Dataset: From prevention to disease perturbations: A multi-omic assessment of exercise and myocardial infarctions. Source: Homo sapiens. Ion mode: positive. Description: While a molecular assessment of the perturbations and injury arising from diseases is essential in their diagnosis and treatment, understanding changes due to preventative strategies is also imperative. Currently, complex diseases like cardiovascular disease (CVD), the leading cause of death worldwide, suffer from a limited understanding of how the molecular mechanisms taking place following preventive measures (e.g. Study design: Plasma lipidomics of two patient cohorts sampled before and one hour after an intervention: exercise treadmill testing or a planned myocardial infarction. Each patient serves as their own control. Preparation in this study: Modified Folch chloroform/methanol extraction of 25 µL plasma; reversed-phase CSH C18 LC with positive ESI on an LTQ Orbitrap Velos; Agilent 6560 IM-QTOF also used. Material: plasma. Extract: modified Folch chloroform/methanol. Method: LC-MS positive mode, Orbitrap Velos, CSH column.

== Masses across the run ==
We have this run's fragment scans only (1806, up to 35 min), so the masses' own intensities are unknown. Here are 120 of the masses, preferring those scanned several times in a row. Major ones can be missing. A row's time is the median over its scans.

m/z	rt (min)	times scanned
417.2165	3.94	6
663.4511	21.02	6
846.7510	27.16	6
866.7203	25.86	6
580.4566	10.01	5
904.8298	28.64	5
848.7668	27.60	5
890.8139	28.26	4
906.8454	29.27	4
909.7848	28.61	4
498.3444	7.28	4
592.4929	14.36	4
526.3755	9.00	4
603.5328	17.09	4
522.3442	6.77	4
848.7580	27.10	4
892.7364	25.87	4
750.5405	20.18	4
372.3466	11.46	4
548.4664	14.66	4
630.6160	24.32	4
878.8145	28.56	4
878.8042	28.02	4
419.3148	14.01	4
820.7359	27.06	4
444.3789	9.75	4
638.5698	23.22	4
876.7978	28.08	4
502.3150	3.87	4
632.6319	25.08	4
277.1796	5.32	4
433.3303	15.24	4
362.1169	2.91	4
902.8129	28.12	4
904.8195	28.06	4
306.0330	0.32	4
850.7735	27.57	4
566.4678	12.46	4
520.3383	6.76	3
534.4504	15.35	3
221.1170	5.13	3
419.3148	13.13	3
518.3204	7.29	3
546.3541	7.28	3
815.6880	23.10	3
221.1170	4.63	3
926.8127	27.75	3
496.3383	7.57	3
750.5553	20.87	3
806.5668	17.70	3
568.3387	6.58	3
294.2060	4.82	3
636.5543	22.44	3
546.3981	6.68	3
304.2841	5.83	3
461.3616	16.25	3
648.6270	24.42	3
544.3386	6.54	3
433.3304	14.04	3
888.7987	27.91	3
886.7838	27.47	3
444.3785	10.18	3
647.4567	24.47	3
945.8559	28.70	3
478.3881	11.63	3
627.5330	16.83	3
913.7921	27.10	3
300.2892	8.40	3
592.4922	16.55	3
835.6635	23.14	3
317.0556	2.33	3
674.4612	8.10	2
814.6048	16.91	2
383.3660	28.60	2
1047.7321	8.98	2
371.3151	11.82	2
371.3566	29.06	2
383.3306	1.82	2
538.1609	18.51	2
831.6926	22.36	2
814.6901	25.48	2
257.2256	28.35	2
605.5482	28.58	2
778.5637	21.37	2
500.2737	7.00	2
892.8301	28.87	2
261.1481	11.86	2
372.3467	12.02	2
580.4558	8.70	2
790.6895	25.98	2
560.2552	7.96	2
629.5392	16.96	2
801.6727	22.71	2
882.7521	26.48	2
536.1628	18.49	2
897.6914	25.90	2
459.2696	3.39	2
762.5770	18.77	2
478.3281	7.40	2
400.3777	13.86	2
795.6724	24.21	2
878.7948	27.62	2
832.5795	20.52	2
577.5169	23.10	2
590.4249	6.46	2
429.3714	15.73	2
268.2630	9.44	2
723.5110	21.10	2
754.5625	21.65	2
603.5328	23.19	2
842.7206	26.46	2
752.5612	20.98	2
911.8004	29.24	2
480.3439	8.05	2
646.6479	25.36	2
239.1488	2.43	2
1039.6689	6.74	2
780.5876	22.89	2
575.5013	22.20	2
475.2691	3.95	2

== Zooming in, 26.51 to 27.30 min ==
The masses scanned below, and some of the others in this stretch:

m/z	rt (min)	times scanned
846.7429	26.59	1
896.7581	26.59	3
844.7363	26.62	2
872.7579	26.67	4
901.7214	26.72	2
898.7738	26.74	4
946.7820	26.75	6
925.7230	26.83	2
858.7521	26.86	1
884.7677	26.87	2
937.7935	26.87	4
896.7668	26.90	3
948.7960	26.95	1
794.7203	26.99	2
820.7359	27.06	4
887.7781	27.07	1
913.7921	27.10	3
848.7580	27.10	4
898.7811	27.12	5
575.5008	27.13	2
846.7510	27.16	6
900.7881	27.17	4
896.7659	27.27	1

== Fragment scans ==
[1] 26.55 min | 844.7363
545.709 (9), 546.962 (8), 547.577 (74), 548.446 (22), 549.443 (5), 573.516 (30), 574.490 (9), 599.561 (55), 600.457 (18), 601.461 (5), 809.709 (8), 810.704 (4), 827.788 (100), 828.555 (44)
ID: Tentative composition C53H98NO6+.

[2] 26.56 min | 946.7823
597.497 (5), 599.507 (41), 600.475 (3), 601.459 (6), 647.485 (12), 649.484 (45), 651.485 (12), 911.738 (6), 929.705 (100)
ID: Tentative composition C61H104NO6+.

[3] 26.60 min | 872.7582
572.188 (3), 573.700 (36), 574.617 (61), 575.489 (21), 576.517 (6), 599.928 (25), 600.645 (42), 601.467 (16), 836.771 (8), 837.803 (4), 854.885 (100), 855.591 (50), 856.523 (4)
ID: Tentative composition C55H100NO6+. What was isolated is the M+2 isotope of that ion.

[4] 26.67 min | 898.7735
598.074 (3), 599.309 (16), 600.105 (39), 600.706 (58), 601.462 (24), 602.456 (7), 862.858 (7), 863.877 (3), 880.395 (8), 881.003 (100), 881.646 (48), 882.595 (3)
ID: Tentative composition C57H102NO6+. What was isolated is the M+2 isotope of that ion.

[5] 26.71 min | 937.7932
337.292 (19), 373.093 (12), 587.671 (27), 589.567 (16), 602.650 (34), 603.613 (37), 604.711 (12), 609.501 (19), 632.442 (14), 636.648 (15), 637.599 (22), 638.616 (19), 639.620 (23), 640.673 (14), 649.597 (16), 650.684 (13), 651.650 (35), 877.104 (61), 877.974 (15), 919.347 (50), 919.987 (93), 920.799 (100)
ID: Tentative composition C59H105N2O6+. This ion alone may not settle the call.

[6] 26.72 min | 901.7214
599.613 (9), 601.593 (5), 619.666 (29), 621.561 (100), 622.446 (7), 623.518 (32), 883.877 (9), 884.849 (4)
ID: Tentative composition C57H98NaO6+.
Fragment ions:
621.561: C43H73O2+
601.593: C41H77O2+
599.613: C42H79O+

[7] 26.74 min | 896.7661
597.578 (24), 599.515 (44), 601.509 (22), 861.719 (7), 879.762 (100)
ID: Tentative composition C57H102NO6+.

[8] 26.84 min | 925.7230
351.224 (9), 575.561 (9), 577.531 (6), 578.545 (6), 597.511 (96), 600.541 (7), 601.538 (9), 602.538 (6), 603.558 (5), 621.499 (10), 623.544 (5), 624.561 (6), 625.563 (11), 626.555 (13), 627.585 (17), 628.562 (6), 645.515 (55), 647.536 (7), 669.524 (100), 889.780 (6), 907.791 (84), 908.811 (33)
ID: The ion is C59H98NaO6+. A better scan would help confirm this.

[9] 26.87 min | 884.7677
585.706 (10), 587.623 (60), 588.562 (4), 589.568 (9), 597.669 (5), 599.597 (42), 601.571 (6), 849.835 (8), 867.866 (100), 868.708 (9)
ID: Tentative composition C56H102NO6+. A better scan would help confirm this.

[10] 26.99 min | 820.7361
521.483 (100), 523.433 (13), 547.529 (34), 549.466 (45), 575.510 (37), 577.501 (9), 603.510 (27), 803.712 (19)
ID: Tentative composition C51H98NO6+.

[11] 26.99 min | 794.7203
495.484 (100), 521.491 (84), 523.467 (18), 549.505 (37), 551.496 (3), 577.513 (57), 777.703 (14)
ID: The ion is C49H96NO6+. A better scan would help confirm this.

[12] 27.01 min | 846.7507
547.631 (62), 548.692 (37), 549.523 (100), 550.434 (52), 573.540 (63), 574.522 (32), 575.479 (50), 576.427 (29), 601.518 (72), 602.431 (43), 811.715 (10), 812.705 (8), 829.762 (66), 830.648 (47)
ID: Ion C53H100NO6+, likely [M+NH4]+ of C53H96O6; structure open.

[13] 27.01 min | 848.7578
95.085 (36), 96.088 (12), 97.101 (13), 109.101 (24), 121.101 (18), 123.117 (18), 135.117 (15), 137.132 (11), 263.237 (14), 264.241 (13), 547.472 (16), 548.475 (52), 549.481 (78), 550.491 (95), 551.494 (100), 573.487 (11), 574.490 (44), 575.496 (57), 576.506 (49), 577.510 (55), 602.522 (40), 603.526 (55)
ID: Tentative composition C53H100NO6+. What was isolated is the M+2 isotope of that ion.

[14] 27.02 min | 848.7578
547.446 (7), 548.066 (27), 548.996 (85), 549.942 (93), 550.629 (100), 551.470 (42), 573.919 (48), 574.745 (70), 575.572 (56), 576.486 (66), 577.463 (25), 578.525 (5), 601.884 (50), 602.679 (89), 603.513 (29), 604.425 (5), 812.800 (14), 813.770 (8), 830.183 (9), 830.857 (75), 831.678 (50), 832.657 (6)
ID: Tentative composition C53H100NO6+. What was isolated is the M+2 isotope of that ion.

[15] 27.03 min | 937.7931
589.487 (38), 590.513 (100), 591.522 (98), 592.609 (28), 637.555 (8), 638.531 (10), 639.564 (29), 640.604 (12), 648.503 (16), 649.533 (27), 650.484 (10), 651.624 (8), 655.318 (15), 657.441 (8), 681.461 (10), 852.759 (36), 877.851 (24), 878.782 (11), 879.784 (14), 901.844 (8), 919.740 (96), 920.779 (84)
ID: The ion is C59H105N2O6+. This ion alone may not settle the call.

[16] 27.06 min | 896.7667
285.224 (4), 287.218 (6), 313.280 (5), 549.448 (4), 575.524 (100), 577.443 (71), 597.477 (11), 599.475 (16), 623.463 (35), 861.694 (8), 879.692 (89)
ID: Ion C57H102NO6+, likely [M+NH4]+ of C57H98O6; structure open.

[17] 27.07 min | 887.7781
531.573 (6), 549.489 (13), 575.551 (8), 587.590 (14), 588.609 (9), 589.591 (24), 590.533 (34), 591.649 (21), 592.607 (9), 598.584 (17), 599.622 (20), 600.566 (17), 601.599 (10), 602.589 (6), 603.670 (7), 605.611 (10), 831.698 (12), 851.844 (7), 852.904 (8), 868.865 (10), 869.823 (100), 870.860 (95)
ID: Tentative composition C55H103N2O6+. This ion alone may not settle the call.

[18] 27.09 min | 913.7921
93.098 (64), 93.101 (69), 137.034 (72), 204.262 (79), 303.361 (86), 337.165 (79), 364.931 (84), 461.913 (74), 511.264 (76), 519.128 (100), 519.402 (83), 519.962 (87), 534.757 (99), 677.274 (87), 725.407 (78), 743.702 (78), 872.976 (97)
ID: Tentative composition C57H105N2O6+. This ion alone may not settle the call.

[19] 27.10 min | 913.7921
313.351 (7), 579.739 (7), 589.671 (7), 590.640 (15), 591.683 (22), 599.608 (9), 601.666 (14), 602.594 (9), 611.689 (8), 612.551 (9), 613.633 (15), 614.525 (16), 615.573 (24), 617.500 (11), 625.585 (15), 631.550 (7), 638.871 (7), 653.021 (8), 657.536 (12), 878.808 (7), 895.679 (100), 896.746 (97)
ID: The ion is C57H105N2O6+. This ion alone may not settle the call.

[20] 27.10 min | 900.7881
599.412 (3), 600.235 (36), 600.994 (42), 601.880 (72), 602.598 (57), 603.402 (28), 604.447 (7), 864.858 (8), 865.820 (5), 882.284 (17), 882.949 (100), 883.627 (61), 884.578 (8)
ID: Tentative composition C57H104NO6+. What was isolated is the M+2 isotope of that ion.

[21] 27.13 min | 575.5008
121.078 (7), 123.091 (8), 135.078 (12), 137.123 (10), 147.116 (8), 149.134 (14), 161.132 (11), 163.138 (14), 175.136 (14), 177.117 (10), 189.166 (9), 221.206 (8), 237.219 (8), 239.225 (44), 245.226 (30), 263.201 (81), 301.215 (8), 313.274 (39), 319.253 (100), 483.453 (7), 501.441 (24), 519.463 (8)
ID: Tentative composition C37H67O4+.

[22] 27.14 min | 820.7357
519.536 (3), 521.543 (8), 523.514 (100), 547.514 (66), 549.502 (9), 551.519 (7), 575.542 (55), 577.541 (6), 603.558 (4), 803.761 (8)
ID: Tentative composition C51H98NO6+. A better scan would help confirm this.

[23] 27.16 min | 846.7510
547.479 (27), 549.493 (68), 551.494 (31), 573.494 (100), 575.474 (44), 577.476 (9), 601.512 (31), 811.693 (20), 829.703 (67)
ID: Tentative composition C53H100NO6+. A better scan would help confirm this.

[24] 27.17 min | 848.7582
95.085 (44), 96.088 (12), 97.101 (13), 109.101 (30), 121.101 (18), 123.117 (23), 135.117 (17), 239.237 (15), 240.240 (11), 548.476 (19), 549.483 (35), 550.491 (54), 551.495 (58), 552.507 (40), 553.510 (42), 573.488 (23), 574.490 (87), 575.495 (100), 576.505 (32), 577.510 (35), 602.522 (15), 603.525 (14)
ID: Tentative composition C53H100NO6+. What was isolated is the M+2 isotope of that ion.

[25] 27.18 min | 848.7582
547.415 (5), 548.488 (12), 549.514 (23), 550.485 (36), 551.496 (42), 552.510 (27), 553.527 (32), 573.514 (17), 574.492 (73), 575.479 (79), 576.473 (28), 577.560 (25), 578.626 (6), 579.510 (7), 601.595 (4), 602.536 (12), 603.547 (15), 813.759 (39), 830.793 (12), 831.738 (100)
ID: Tentative composition C53H100NO6+. What was isolated is the M+2 isotope of that ion.

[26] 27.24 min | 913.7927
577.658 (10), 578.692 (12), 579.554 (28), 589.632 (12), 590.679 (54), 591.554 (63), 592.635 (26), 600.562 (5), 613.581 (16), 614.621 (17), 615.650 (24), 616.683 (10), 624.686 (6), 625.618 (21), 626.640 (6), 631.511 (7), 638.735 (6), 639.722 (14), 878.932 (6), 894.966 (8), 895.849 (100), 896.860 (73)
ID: Tentative composition C57H105N2O6+. This ion alone may not settle the call.

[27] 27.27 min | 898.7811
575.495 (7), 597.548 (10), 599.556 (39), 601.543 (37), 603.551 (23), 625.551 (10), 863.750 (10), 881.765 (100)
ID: Tentative composition C57H104NO6+.

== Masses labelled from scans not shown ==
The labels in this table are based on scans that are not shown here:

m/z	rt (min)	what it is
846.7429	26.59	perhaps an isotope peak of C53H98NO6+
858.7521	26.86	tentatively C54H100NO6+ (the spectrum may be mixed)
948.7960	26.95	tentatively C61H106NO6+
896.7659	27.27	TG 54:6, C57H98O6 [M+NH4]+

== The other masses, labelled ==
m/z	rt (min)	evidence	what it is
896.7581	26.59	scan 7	tentatively C57H102NO6+
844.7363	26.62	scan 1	tentatively C53H98NO6+
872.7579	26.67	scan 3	perhaps an isotope peak of C55H100NO6+
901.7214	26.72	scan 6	tentatively C57H98NaO6+
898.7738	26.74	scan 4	perhaps an isotope peak of C57H102NO6+
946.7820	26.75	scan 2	tentatively C61H104NO6+
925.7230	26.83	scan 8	probably C59H98NaO6+
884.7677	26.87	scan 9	tentatively C56H102NO6+
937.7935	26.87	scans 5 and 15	tentatively C59H105N2O6+
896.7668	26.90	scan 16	probably C57H98O6 [M+NH4]+
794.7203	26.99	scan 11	probably C49H96NO6+
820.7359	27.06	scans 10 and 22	tentatively C51H98NO6+
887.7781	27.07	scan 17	tentatively C55H103N2O6+
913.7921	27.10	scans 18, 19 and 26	tentatively C57H105N2O6+
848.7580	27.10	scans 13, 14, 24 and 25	perhaps an isotope peak of C53H100NO6+
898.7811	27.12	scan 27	tentatively C57H104NO6+
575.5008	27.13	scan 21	tentatively C37H67O4+
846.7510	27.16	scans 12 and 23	probably C53H96O6 [M+NH4]+
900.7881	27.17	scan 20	perhaps an isotope peak of C57H104NO6+